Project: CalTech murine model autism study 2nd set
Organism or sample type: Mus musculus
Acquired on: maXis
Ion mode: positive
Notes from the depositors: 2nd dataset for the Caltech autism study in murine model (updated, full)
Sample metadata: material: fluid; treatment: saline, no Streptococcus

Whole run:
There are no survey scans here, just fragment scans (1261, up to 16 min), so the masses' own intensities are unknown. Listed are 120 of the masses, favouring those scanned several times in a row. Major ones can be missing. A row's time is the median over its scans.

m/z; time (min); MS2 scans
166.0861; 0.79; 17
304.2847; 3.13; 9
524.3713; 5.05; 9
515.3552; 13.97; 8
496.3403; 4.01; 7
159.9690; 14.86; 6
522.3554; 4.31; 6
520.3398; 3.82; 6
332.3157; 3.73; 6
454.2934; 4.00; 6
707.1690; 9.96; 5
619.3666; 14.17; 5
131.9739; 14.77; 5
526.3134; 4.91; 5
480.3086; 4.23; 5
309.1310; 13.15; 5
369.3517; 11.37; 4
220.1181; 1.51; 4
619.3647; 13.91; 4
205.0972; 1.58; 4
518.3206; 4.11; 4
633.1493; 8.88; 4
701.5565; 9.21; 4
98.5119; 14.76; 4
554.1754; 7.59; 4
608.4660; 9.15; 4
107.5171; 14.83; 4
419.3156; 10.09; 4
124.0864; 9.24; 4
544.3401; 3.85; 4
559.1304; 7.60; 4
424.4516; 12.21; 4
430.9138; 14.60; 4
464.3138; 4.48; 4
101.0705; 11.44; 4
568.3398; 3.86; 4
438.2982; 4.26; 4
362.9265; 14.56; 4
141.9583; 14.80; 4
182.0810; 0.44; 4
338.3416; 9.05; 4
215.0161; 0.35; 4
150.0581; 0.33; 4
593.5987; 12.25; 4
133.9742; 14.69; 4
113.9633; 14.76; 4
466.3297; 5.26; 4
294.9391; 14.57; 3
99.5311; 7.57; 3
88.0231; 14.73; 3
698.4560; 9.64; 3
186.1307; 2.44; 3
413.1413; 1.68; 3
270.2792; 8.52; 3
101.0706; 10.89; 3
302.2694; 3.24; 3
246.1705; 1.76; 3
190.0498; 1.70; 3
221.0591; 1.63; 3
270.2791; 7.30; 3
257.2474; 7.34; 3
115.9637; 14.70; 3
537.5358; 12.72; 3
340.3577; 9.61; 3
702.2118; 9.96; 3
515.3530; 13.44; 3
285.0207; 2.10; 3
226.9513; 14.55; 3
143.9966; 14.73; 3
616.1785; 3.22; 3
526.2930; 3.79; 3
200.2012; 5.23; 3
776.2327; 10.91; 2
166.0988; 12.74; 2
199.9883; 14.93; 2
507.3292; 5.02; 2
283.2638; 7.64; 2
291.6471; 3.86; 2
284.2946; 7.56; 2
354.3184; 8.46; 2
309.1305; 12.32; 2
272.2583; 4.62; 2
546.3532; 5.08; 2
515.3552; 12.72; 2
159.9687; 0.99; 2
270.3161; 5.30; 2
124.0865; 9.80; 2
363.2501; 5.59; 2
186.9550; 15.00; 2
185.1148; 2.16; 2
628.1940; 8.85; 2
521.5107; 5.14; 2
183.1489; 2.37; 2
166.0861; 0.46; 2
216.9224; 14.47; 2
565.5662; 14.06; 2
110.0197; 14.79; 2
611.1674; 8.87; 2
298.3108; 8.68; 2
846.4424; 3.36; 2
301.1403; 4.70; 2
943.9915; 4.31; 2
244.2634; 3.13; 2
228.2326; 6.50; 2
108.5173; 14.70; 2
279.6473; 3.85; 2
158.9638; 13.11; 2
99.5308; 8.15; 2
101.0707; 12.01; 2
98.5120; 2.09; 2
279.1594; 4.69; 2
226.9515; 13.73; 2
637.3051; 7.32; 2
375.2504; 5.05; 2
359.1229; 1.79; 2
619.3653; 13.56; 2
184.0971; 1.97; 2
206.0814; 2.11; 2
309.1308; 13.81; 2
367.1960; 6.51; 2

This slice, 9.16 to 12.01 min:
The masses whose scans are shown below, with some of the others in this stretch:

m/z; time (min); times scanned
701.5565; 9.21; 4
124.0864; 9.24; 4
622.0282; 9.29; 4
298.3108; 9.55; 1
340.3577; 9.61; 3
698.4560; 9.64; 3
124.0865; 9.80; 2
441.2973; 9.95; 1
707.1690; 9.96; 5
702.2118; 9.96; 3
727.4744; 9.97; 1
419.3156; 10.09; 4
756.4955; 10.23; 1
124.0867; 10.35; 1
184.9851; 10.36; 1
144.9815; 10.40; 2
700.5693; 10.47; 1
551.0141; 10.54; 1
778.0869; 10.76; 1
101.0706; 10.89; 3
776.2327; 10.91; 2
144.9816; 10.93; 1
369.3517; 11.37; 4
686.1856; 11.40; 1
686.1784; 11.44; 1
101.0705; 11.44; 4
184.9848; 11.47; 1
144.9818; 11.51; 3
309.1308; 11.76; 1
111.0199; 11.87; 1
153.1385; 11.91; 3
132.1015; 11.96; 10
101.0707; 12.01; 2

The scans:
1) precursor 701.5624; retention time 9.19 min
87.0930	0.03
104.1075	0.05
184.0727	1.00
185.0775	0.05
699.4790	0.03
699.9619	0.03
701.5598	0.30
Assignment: Lipid: SM 34:2;O2 (C39H77N2O6P, [M+H]+).
Annotated peaks: 701.5598: C39H78N2O6P+ (precursor); 184.0727: C5H15NO4P+; 104.1075: C5H14NO+

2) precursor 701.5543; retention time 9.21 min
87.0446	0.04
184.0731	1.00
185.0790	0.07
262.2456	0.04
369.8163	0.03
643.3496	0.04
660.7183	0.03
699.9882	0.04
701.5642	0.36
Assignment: Tentatively the lipid SM 34:2;O2 (C39H77N2O6P, [M+H]+). A better scan would help confirm this.
Annotated peaks: 701.5642: C39H78N2O6P+ (precursor); 184.0731: C5H15NO4P+

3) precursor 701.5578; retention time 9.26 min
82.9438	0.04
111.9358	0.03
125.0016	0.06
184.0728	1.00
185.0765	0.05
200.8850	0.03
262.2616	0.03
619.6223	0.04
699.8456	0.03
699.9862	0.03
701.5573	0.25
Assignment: Fragments are those of a sphingomyelin. Mass fits SM 34:2;O2, C39H77N2O6P, as [M+H]+. Sum composition; the individual chains are not resolved.
Annotated peaks: 701.5573: C39H78N2O6P+ (precursor); 184.0728: C5H15NO4P+

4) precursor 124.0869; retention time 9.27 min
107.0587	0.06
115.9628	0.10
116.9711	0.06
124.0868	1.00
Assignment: Likely formula C6H9N3 ([M+H]+, ion C6H10N3+).

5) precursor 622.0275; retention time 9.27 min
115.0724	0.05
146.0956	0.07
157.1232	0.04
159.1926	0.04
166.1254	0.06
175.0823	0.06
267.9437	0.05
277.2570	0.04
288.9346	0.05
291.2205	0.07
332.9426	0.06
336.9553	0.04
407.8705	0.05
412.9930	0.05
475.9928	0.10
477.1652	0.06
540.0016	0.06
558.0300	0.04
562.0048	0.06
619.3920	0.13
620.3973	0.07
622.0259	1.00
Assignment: Mass differences fit C2H4O2 to 562.0048. Low-mass fragments fit 157.1232 C9H17O2+. No confident formula. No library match.

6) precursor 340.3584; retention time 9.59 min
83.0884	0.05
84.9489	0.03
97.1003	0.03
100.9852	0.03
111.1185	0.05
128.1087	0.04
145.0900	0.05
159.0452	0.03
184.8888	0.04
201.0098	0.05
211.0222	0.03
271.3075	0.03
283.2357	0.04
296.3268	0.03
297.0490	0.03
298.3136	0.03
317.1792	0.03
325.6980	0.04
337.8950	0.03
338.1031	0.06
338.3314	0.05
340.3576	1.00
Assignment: Best ion formula, uncertain: C22H46NO+. A better scan would help confirm this.

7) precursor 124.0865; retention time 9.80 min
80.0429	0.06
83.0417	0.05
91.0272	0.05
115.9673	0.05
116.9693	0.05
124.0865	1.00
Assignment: Best ion formula, uncertain: C6H10N3+.

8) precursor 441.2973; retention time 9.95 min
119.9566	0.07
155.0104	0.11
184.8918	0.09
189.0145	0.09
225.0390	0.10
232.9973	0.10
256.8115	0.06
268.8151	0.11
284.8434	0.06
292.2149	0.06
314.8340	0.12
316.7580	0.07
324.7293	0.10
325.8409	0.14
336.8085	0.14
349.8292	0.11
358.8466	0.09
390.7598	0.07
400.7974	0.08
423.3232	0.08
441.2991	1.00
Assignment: Best ion formula, uncertain: C26H42NaO4+. This ion alone may not settle the call.

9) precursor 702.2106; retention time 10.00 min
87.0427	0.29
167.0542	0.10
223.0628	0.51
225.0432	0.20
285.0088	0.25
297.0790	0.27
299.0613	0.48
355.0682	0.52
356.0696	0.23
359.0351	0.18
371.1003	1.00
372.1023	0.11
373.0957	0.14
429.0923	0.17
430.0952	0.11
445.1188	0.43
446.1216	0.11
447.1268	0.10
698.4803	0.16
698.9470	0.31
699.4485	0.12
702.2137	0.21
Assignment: Reads as siloxane background ion.

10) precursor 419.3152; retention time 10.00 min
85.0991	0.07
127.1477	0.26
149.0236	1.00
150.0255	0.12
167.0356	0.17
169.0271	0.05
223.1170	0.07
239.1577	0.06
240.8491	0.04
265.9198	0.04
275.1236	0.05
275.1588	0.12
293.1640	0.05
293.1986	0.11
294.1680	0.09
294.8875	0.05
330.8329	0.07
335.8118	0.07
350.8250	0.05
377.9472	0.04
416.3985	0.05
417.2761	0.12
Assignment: Likely formula C26H42O4 ([M+H]+, ion C26H43O4+). Likely class: Benzene and substituted derivatives.
Chance of each structure for C26H42O4 [M+H]+: Diisononyl phthalate, CC(C)CCCCCCOC(=O)c1ccccc1C(=O)OCCCCCCC(C)C, p=0.14; bis(4,5-dimethylheptyl) benzene-1,2-dicarboxylate, CCC(C)C(C)CCCOC(=O)c1ccccc1C(=O)OCCCC(C)C(C)CC, p=0.05; Octyl decyl phthalate, CCCCCCCCCCOC(=O)c1ccccc1C(=O)OCCCCCCCC, p=0.04; bis(4,5,5-trimethylhexyl) benzene-1,2-dicarboxylate, CC(CCCOC(=O)c1ccccc1C(=O)OCCCC(C)C(C)(C)C)C(C)(C)C, p=0.03; Bis(3,5,5-trimethylhexyl) phthalate, CC(CCOC(=O)c1ccccc1C(=O)OCCC(C)CC(C)(C)C)CC(C)(C)C, p=0.03; none of these, p=0.71
Annotated peaks: 149.0236: C8H5O3+; 127.1477: C9H19+

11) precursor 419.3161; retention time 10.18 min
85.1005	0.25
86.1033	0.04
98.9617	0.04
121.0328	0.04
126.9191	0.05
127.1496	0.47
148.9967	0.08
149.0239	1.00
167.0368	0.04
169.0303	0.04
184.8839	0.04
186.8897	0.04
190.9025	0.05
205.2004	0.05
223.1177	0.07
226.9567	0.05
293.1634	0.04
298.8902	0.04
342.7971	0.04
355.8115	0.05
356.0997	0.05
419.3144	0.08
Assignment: Likely formula C26H42O4 ([M+H]+, ion C26H43O4+). Likely class: Benzene and substituted derivatives.
Chance of each structure for C26H42O4 [M+H]+: Diisononyl phthalate, CC(C)CCCCCCOC(=O)c1ccccc1C(=O)OCCCCCCC(C)C, p=0.20; Octyl decyl phthalate, CCCCCCCCCCOC(=O)c1ccccc1C(=O)OCCCCCCCC, p=0.07; Dinonyl phthalate, CCCCCCCCCOC(=O)c1ccccc1C(=O)OCCCCCCCCC, p=0.04; Bis(3,5,5-trimethylhexyl) phthalate, CC(CCOC(=O)c1ccccc1C(=O)OCCC(C)CC(C)(C)C)CC(C)(C)C, p=0.04; none of these, p=0.65
Annotated peaks: 419.3144: C26H43O4+ (precursor); 149.0239: C8H5O3+; 127.1496: C9H19+; 85.1005: C6H13+

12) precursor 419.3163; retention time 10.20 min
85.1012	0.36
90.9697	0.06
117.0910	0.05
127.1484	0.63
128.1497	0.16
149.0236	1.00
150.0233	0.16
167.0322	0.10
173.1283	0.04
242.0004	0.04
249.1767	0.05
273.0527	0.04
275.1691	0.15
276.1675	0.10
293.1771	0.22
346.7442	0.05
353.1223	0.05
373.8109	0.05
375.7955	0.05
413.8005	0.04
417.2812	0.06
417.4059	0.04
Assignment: Likely formula C26H42O4 ([M+H]+, ion C26H43O4+). Likely class: Benzene and substituted derivatives. A better scan would help confirm this.
Chance of each structure for C26H42O4 [M+H]+: Diisononyl phthalate, CC(C)CCCCCCOC(=O)c1ccccc1C(=O)OCCCCCCC(C)C, p=0.09; bis(4,6-dimethylheptan-2-yl) benzene-1,2-dicarboxylate, CC(C)CC(C)CC(C)OC(=O)c1ccccc1C(=O)OC(C)CC(C)CC(C)C, p=0.08; Di(2,6-dimethyl-4-heptyl) phthalate, CC(C)CC(CC(C)C)OC(=O)c1ccccc1C(=O)OC(CC(C)C)CC(C)C, p=0.03; none of these, p=0.80
Annotated peaks: 293.1771: C17H25O4+; 149.0236: C8H5O3+; 127.1484: C9H19+; 117.0910: C6H13O2+; 85.1012: C6H13+

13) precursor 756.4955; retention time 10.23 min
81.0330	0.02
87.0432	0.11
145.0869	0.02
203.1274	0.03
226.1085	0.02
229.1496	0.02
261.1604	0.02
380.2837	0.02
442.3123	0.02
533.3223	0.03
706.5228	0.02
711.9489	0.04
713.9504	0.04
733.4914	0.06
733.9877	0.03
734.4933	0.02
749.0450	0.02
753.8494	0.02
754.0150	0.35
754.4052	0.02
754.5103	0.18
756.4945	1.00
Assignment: Low-mass fragments fit 145.0869 C7H13O3+, 87.0432 C4H7O2+. No confident formula. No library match.

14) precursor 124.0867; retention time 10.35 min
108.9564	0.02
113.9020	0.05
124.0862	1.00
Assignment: Best ion formula, uncertain: C6H10N3+. A better scan would help confirm this.

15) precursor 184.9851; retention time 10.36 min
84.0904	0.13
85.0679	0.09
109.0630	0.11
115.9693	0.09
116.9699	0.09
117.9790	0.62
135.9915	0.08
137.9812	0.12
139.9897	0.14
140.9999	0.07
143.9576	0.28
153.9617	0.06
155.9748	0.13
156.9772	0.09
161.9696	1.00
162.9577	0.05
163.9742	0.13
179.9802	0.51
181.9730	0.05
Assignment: Reads as inorganic or metal-containing ion.

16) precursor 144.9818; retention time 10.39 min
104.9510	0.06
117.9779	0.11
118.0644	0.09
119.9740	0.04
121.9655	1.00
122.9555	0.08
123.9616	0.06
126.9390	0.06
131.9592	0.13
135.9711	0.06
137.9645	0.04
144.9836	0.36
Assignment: Reads as inorganic or metal-containing ion.

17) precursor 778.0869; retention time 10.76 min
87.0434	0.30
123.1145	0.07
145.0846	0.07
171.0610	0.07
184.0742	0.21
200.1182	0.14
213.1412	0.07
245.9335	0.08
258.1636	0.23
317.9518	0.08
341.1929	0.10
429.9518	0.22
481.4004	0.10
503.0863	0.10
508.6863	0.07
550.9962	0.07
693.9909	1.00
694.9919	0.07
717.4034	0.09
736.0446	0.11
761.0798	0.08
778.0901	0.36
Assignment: Mass differences fit C3H6 to 736.0446. Low-mass fragments fit 87.0434 C4H7O2+. No confident formula. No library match.

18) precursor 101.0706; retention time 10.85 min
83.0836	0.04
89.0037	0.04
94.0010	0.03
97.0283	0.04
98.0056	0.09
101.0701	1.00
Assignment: Best ion formula, uncertain: C4H9N2O+.

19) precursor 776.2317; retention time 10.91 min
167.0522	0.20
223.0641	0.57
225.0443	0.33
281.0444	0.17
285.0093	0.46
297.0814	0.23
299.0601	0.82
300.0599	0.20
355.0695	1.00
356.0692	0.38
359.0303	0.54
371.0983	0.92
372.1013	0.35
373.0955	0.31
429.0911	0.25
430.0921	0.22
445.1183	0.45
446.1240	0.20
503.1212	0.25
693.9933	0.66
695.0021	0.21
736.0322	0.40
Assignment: Reads as siloxane background ion.

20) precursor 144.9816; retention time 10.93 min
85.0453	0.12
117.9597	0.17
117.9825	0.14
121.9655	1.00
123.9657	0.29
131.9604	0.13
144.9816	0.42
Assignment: Reads as inorganic or metal-containing ion.

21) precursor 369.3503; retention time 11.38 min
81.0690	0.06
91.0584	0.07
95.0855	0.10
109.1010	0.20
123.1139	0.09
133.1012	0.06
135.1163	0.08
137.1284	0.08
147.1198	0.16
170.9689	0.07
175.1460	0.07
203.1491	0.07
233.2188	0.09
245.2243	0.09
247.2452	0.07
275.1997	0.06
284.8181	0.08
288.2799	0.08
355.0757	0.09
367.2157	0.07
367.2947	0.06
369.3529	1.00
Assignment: Best ion formula, uncertain: C27H45+.

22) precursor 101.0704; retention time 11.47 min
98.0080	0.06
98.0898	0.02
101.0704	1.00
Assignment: Best ion formula, uncertain: C4H9N2O+. A better scan would help confirm this.

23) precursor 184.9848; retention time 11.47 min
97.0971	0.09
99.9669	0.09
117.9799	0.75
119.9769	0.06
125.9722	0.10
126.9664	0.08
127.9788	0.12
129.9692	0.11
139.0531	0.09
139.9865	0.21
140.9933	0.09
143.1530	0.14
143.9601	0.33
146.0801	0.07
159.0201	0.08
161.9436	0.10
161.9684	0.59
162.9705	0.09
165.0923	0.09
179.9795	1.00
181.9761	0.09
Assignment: Reads as inorganic or metal-containing ion.

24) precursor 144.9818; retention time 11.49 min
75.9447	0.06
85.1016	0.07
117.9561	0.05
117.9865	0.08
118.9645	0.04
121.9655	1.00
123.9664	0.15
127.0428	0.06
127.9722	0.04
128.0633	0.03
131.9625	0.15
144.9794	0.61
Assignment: Reads as inorganic or metal-containing ion.

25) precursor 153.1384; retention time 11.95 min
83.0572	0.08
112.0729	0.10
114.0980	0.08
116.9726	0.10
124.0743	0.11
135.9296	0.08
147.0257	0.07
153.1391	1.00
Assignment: Best ion formula, uncertain: C9H17N2+. A better scan would help confirm this.

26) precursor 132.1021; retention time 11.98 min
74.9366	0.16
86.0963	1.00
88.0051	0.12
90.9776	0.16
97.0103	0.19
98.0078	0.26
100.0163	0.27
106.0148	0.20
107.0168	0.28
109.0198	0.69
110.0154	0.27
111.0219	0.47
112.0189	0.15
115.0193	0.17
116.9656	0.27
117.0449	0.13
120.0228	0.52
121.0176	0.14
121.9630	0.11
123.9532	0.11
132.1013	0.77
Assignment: Tentatively Leucine, CC(C)CC(N)C(=O)O or a related isomer (C6H13NO2, [M+H]+). Some main peaks are unassigned, so the spectrum may be mixed.

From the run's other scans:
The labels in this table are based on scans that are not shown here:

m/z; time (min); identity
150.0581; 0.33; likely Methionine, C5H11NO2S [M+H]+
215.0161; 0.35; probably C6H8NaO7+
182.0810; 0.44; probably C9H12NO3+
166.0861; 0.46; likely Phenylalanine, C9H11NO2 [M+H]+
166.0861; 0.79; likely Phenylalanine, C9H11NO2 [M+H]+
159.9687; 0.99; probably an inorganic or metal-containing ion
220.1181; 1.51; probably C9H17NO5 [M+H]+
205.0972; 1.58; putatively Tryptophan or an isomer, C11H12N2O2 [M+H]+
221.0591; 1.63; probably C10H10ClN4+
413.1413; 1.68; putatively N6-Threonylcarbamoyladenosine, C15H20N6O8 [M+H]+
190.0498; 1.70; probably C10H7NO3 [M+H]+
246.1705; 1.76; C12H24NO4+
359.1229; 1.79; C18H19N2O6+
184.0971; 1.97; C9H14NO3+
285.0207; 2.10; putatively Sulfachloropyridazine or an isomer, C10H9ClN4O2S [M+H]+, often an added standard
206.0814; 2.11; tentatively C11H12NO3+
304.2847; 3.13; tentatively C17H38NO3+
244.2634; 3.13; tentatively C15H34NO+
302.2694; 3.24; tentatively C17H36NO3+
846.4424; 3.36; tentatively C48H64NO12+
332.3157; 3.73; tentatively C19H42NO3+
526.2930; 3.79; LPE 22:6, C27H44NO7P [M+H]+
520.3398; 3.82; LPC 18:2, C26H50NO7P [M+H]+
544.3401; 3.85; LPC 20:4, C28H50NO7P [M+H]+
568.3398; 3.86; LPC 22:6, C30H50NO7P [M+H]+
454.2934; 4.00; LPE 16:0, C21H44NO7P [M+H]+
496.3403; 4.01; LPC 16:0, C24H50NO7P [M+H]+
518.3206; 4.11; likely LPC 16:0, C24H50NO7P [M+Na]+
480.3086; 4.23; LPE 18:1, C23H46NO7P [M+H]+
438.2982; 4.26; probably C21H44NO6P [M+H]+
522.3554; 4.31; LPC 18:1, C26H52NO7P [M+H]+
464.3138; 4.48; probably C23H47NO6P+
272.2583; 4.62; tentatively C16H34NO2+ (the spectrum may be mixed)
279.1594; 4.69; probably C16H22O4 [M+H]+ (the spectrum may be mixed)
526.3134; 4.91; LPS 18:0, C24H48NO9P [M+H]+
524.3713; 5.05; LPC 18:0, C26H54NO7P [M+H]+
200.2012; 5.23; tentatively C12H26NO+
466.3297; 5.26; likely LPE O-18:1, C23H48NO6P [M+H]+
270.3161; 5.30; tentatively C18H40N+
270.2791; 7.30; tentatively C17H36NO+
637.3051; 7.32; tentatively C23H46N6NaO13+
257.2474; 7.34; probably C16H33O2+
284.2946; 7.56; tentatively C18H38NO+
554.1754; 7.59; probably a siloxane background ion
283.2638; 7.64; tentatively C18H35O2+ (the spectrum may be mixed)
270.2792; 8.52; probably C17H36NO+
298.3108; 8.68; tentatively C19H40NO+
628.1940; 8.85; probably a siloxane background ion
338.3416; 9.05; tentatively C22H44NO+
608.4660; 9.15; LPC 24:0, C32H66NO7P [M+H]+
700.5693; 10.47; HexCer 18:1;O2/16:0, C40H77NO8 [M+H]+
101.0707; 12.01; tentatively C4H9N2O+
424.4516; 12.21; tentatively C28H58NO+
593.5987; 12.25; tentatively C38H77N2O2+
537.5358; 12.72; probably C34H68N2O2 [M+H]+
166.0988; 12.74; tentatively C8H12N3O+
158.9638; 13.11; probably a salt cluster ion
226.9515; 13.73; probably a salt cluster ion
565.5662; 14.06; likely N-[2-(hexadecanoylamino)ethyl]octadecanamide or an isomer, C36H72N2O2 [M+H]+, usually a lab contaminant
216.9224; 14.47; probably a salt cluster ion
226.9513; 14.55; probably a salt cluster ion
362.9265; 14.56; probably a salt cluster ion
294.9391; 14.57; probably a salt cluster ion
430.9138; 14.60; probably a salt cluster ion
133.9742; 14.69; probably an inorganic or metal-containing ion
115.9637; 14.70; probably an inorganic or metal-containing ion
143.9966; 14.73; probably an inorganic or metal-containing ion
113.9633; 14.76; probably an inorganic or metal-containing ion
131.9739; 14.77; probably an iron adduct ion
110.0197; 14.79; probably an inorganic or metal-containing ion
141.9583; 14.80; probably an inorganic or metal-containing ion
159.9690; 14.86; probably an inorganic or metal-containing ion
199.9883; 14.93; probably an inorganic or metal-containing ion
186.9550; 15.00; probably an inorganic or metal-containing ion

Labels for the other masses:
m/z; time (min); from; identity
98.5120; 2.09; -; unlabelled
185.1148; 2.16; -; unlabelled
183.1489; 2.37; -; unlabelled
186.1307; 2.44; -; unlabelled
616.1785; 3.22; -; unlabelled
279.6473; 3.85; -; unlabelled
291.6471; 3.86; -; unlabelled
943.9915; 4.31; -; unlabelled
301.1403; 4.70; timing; probably [M+Na]+ of the molecule that gives 279.1594 (C16H22O4)
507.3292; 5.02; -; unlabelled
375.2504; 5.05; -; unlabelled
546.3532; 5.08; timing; probably [M+Na]+ of the molecule that gives 524.3713 (LPC 18:0)
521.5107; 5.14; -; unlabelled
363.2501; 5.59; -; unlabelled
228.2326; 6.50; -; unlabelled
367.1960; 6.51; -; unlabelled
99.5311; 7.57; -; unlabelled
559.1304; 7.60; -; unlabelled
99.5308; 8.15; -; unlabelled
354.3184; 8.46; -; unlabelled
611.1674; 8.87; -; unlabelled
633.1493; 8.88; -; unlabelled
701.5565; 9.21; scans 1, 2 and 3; SM 34:2;O2, C39H77N2O6P [M+H]+
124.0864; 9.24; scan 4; probably C6H9N3 [M+H]+
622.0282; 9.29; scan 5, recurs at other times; unlabelled (perhaps background, or a peak's tail)
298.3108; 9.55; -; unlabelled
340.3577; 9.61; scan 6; tentatively C22H46NO+
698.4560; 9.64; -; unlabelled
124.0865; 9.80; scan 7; tentatively C6H10N3+
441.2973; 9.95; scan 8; tentatively C26H42NaO4+
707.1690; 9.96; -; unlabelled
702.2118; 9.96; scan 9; probably a siloxane background ion
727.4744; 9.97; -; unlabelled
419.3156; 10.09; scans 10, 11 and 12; probably C26H42O4 [M+H]+
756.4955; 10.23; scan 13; unlabelled
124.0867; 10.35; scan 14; tentatively C6H10N3+
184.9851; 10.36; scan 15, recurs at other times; probably an inorganic or metal-containing ion (perhaps background, or a peak's tail)
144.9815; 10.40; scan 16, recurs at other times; probably an inorganic or metal-containing ion (perhaps background, or a peak's tail)
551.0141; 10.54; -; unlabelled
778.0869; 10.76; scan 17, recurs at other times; unlabelled (perhaps background, or a peak's tail)
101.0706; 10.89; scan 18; tentatively C4H9N2O+
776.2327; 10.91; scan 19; probably a siloxane background ion
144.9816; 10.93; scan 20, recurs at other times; probably an inorganic or metal-containing ion (perhaps background, or a peak's tail)
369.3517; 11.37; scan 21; tentatively C27H45+
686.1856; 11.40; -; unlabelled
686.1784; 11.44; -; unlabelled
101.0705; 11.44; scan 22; tentatively C4H9N2O+
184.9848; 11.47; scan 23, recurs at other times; probably an inorganic or metal-containing ion (perhaps background, or a peak's tail)
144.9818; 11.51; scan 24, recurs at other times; probably an inorganic or metal-containing ion (perhaps background, or a peak's tail)
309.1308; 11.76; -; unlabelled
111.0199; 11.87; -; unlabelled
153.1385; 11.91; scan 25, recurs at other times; tentatively C9H17N2+ (perhaps background, or a peak's tail)
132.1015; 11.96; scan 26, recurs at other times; tentatively Leucine or an isomer, C6H13NO2 [M+H]+ (the spectrum may be mixed) (perhaps background, or a peak's tail)
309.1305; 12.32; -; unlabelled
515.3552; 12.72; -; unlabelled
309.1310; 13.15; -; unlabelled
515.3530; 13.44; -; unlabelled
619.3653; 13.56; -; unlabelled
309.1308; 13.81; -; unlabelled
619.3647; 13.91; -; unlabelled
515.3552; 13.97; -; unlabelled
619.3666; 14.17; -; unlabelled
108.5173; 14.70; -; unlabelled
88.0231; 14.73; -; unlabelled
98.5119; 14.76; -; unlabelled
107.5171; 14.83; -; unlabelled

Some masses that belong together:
- At 4.69 min, 2 masses probably come from one molecule, C16H22O4: 279.1594 [M+H]+ and 301.1403 [M+Na]+.
- At 5.05 min, 2 masses probably come from one molecule, LPC 18:0 (C26H54NO7P): 524.3713 [M+H]+ and 546.3532 [M+Na]+.